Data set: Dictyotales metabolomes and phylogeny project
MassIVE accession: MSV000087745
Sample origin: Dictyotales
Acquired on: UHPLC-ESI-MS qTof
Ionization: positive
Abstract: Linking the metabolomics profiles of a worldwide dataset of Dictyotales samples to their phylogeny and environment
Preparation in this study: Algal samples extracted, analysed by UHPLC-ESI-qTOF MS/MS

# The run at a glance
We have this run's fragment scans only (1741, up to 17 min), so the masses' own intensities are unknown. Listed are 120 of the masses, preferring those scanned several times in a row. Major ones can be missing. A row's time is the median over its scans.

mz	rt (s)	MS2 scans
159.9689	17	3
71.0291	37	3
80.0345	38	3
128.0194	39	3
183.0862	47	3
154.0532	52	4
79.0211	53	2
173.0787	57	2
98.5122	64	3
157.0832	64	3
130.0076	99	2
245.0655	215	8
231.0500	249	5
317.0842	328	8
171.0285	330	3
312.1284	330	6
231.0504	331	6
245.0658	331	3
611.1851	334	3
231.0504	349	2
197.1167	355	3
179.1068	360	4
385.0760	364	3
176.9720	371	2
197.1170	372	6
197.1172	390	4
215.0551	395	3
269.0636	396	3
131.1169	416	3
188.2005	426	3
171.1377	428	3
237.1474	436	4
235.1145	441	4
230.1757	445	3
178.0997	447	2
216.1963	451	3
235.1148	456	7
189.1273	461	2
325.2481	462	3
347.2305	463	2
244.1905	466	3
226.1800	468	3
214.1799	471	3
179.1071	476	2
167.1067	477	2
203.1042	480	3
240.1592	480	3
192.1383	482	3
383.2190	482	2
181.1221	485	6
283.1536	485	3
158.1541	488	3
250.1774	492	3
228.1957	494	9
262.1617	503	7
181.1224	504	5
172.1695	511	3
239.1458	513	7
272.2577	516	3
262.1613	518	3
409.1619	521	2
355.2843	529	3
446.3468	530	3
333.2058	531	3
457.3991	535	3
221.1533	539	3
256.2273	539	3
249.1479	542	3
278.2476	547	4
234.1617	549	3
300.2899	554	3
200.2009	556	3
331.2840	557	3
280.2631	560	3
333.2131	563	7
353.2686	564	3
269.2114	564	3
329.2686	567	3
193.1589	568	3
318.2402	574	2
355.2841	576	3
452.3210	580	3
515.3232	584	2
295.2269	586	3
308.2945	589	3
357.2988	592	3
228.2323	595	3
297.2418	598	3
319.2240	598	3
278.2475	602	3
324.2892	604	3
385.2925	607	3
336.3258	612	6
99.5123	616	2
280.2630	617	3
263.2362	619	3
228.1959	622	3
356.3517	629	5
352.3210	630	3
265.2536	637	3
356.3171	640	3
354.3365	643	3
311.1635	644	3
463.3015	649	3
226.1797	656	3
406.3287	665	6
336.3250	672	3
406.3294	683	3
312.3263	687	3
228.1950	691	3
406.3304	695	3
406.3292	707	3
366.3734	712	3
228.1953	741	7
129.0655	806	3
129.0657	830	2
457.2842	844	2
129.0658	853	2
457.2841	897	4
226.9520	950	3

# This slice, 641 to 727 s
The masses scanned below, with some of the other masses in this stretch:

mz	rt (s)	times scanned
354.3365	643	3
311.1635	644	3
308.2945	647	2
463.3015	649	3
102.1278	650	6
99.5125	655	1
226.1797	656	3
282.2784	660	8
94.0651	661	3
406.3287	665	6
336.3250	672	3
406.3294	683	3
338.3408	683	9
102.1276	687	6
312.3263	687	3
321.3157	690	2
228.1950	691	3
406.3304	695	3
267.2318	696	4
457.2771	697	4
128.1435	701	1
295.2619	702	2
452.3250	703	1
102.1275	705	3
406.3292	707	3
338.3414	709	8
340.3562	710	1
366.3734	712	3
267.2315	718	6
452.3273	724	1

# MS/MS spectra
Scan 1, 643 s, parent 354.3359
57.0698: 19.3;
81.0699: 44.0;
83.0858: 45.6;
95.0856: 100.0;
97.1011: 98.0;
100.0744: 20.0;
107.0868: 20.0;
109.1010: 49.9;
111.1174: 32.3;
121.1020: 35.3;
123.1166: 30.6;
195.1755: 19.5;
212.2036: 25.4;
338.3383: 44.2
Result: Composition C22H44NO2+; not identified further.
Assigned peaks: 123.1166 C9H15+; 121.1020 C9H13+; 111.1174 C8H15+; 109.1010 C8H13+; 97.1011 C7H13+; 95.0856 C7H11+; 83.0858 C6H11+; 81.0699 C6H9+; 57.0698 C4H9+

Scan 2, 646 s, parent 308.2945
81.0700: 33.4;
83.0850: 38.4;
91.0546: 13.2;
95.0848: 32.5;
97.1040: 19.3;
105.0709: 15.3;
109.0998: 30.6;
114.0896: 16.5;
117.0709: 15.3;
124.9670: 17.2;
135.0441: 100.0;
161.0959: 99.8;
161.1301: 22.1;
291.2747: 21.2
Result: Composition C20H38NO+; not identified further.

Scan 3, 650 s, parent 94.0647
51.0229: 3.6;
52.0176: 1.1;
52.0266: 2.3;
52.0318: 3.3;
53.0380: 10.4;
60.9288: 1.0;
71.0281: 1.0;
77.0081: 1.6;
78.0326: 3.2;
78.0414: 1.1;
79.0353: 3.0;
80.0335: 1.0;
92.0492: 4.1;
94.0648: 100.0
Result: Composition C6H8N+; not identified further. This scan alone may not settle the call.

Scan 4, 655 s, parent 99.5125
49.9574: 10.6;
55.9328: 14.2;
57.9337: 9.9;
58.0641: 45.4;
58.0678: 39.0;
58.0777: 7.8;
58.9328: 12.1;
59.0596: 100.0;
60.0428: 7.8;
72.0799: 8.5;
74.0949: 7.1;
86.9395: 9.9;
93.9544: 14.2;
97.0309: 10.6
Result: No confident formula. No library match.

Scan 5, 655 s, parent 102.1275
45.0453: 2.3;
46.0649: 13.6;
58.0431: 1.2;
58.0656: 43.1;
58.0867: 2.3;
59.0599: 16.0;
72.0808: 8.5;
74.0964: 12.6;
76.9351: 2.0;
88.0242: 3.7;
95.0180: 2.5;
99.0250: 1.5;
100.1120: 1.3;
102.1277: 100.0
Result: [M+H]+ of C6H15N, probably Triethylamine, CCN(CC)CC. Class: Organonitrogen compounds.
Assigned peaks: 102.1277 C6H16N+ precursor; 74.0964 C4H12N+; 72.0808 C4H10N+; 58.0656 C3H8N+; 46.0649 C2H8N+
Structure candidates for C6H15N [M+H]+, most likely first: Triethylamine, CCN(CC)CC, p=82%; not listed, p=18%

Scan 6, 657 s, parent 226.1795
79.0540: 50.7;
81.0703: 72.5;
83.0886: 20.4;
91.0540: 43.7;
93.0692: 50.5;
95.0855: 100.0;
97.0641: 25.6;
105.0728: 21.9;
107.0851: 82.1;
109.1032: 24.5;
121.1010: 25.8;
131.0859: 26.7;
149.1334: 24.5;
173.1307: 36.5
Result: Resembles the [M+H-H2O]+ spectrum of Brassylic acid (O=C(O)CCCCCCCCCCCC(=O)O, m/z 227.1642); the precursor differs by +HN -O. That gives C13H24NO2+. Likely change: O replaced by NH (such as acid to amide). The link is tentative.
Assigned peaks: 149.1334 C11H17+; 131.0859 C10H11+; 121.1010 C9H13+; 107.0851 C8H11+; 97.0641 C6H9O+; 95.0855 C7H11+; 93.0692 C7H9+; 91.0540 C7H7+; 81.0703 C6H9+; 79.0540 C6H7+

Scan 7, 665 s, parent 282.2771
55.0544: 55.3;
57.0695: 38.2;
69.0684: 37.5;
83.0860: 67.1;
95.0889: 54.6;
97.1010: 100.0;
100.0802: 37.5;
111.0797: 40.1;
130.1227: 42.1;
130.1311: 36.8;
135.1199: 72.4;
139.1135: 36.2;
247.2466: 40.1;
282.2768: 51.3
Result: Tentatively the lipid FA 18:1 amide (C18H35NO, [M+H]+). Much of the strong signal is not assigned to this ion.

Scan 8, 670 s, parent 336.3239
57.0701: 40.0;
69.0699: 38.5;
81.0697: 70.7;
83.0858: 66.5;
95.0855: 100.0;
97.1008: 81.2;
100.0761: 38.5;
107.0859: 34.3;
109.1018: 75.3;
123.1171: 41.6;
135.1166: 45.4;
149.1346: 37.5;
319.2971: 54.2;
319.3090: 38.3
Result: Ion C22H42NO+, likely [M+H]+ of C22H41NO; structure open.
Assigned peaks: 135.1166 C10H15+; 123.1171 C9H15+; 109.1018 C8H13+; 107.0859 C8H11+; 100.0761 C5H10NO+; 97.1008 C7H13+; 95.0855 C7H11+; 83.0858 C6H11+; 81.0697 C6H9+; 69.0699 C5H9+; 57.0701 C4H9+

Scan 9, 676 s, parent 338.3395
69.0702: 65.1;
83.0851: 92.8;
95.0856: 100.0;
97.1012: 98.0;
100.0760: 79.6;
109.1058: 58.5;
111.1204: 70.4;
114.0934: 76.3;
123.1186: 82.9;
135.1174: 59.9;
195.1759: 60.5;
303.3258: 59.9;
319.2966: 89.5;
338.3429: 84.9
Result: Ion formula probably C22H44NO+.

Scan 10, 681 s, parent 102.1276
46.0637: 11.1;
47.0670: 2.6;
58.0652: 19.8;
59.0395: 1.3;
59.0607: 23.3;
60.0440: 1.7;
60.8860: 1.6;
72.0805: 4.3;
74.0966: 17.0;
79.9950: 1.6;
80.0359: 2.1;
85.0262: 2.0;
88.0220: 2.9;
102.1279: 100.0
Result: Ion formula probably C6H16N+. This spectrum alone may not be enough to confirm it.
Assigned peaks: 102.1279 C6H16N+ precursor; 74.0966 C4H12N+; 72.0805 C4H10N+; 58.0652 C3H8N+
Structure candidates for C6H15N [M+H]+, most likely first: Triethylamine, CCN(CC)CC, p=28%; hexylamine, CCCCCCN, p=20%; not listed, p=52%

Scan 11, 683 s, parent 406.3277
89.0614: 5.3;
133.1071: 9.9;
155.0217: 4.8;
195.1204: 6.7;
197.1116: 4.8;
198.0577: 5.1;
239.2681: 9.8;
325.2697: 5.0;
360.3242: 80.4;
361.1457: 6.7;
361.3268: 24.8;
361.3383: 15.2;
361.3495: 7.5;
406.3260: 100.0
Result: Precursor loses CH2O2 to 360.3242. No confident formula. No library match.

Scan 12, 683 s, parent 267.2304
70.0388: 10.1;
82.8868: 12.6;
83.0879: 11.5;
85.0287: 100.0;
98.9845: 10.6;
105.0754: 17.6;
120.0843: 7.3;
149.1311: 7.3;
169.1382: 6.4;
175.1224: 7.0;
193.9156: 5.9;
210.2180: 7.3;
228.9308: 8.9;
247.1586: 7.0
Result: Ion formula probably C17H31O2+. This scan alone may not settle the call.
Assigned peaks: 85.0287 C4H5O2+
Structure candidates for C17H30O2 [M+H]+, most likely first: Hydroprene, CCOC(=O)C=C(C)C=CCC(C)CCCC(C)C, p=38%; not listed, p=62%

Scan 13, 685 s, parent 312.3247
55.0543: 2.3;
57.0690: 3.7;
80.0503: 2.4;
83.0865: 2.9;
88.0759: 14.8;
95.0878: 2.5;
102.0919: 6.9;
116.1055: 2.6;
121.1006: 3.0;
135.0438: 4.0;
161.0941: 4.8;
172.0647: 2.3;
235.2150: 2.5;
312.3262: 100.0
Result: Ion C20H42NO+, likely [M+H]+ of C20H41NO; structure open.

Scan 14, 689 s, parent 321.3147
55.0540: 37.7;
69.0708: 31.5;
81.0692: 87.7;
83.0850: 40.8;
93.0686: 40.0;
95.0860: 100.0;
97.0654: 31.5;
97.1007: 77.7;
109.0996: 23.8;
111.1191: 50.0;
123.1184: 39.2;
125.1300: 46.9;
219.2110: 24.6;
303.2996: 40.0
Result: Composition C22H41O+; not identified further.

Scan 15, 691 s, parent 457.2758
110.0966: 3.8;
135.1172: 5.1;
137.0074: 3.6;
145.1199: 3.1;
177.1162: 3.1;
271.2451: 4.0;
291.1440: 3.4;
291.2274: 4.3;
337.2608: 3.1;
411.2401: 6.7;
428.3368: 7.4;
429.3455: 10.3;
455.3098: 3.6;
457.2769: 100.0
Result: By mass alone: 135.1172 C10H15+, 110.0966 C7H12N+. No confident formula. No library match.

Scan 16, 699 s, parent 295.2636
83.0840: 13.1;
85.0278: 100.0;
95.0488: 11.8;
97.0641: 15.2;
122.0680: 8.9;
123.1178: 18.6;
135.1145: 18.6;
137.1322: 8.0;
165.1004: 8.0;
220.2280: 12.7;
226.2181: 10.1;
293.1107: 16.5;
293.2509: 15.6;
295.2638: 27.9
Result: Ion formula probably C19H35O2+.
Assigned peaks: 295.2638 C19H35O2+ precursor; 137.1322 C10H17+; 123.1178 C9H15+; 97.0641 C6H9O+; 95.0488 C6H7O+; 85.0278 C4H5O2+

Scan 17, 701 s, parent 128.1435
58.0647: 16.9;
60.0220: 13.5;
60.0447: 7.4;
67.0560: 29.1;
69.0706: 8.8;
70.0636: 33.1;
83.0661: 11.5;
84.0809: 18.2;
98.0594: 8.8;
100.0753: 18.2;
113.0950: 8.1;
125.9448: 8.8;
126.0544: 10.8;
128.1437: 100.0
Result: Ion C8H18N+, likely [M+H]+ of C8H17N; structure open.

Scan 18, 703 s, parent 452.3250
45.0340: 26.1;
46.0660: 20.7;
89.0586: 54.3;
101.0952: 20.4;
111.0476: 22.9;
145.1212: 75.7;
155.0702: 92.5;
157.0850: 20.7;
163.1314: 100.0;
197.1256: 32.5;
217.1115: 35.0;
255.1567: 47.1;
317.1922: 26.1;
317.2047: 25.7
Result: By mass alone: 46.0660 C2H8N+, 45.0340 C2H5O+. No confident formula. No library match.

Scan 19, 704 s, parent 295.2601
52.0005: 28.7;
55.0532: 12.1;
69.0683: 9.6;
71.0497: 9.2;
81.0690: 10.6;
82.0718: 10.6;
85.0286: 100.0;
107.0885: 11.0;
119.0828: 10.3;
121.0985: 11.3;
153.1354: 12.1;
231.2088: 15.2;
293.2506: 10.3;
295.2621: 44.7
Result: By mass alone: 85.0286 C4H5O2+, 81.0690 C6H9+, 71.0497 C4H7O+. No confident formula. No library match.

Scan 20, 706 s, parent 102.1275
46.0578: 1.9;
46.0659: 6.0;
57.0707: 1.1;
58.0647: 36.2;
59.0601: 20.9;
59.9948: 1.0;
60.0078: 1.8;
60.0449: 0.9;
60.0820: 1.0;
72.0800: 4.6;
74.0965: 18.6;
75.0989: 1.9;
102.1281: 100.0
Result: [M+H]+ of C6H15N, probably Triethylamine, CCN(CC)CC. Class: Organonitrogen compounds.
Assigned peaks: 102.1281 C6H16N+ precursor; 74.0965 C4H12N+; 72.0800 C4H10N+; 58.0647 C3H8N+; 46.0659 C2H8N+
Structure candidates for C6H15N [M+H]+, most likely first: Triethylamine, CCN(CC)CC, p=82%; not listed, p=18%

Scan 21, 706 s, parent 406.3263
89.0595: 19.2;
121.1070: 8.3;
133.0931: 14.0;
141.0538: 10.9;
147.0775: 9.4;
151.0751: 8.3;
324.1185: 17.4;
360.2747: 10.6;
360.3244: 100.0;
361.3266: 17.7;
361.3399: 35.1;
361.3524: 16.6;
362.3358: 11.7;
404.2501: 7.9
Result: Precursor loses CO2 to 362.3358. By mass alone: 89.0595 C4H9O2+. Possible markers: 89.0595 (polyethylene glycol unit). No confident formula. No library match.

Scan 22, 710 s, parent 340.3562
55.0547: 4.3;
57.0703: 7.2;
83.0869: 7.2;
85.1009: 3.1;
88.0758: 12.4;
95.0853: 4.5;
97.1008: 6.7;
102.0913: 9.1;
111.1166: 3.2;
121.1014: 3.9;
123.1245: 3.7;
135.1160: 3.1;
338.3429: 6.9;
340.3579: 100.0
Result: [M+H]+ of C22H45NO; a weak lead is Docosanamide, CCCCCCCCCCCCCCCCCCCCCC(N)=O or something close to it.
Assigned peaks: 340.3579 C22H46NO+ precursor; 135.1160 C10H15+; 121.1014 C9H13+; 111.1166 C8H15+; 102.0913 C5H12NO+; 97.1008 C7H13+; 95.0853 C7H11+; 88.0758 C4H10NO+; 85.1009 C6H13+; 57.0703 C4H9+; 55.0547 C4H7+

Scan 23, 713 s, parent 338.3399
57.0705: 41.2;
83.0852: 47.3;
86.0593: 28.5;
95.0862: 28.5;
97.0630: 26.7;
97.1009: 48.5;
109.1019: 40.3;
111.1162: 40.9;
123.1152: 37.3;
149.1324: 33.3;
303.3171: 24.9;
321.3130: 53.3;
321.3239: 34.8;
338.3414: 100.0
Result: Ion formula probably C22H44NO+. May be an in-source fragment.

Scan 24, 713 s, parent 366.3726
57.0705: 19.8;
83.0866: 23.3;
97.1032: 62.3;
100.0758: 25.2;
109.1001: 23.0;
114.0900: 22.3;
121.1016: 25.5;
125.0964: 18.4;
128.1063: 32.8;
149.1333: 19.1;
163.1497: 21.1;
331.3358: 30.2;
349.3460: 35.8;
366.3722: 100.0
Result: Composition C24H48NO+; not identified further.

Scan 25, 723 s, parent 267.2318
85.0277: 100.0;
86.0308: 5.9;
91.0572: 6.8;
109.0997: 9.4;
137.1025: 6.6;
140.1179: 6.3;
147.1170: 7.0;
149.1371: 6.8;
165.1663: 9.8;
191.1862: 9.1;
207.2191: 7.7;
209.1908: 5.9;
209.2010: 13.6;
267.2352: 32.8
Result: Ion formula probably C17H31O2+.
Assigned peaks: 209.1908 C14H25O+; 85.0277 C4H5O2+
Structure candidates for C17H30O2 [M+H]+, most likely first: Hydroprene, CCOC(=O)C=C(C)C=CCC(C)CCCC(C)C, p=21%; not listed, p=79%

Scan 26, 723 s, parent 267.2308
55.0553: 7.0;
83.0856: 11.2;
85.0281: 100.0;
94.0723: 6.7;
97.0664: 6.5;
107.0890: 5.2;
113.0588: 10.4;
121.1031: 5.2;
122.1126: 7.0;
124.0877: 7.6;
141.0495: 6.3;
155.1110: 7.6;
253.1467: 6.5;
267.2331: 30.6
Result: Ion formula probably C17H31O2+.
Assigned peaks: 267.2331 C17H31O2+ precursor; 113.0588 C6H9O2+; 85.0281 C4H5O2+; 83.0856 C6H11+
Structure candidates for C17H30O2 [M+H]+, most likely first: Hydroprene, CCOC(=O)C=C(C)C=CCC(C)CCCC(C)C, p=46%; not listed, p=54%

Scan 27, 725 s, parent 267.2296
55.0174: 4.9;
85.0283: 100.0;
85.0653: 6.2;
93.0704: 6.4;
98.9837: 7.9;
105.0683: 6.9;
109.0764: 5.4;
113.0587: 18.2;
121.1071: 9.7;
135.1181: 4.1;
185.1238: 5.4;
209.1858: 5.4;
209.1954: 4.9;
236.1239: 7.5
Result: Ion formula probably C17H31O2+. This scan alone may not settle the call.
Assigned peaks: 93.0704 C7H9+; 85.0653 C5H9O+; 85.0283 C4H5O2+; 55.0174 C3H3O+
Structure candidates for C17H30O2 [M+H]+, most likely first: Hydroprene, CCOC(=O)C=C(C)C=CCC(C)CCCC(C)C, p=38%; not listed, p=62%

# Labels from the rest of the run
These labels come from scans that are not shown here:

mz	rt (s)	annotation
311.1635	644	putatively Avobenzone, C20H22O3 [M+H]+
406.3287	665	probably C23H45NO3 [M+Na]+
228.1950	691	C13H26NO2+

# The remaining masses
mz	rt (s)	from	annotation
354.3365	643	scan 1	C22H44NO2+
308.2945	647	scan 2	probably C20H38NO+
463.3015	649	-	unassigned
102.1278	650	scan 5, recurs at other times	likely Triethylamine, C6H15N [M+H]+, usually a lab contaminant (perhaps background, or a peak's tail)
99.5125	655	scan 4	unassigned
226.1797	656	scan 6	C13H24NO2+
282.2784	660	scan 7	tentatively FA 18:1 amide, C18H35NO [M+H]+ (the spectrum may be mixed), usually a lab contaminant
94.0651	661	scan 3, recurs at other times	probably C6H8N+ (perhaps background, or a peak's tail)
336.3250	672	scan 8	probably C22H41NO [M+H]+
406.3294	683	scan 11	unassigned
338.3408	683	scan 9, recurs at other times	tentatively C22H44NO+ (perhaps background, or a peak's tail)
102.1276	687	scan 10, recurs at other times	tentatively C6H16N+ (perhaps background, or a peak's tail)
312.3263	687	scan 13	probably C20H41NO [M+H]+
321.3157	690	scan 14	probably C22H41O+
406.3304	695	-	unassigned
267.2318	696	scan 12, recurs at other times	tentatively C17H31O2+ (perhaps background, or a peak's tail)
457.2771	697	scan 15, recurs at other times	unassigned (perhaps background, or a peak's tail)
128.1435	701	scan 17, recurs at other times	probably C8H17N [M+H]+ (perhaps background, or a peak's tail)
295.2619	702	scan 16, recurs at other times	tentatively C19H35O2+ (perhaps background, or a peak's tail)
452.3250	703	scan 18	unassigned
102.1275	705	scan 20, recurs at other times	likely Triethylamine, C6H15N [M+H]+, usually a lab contaminant (perhaps background, or a peak's tail)
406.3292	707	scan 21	unassigned
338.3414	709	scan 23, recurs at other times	tentatively C22H44NO+ (perhaps background, or a peak's tail)
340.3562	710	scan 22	tentatively Docosanamide or an isomer, C22H45NO [M+H]+, usually a lab contaminant
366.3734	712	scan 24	probably C24H48NO+
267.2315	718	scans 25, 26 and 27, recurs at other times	tentatively C17H31O2+ (perhaps background, or a peak's tail)
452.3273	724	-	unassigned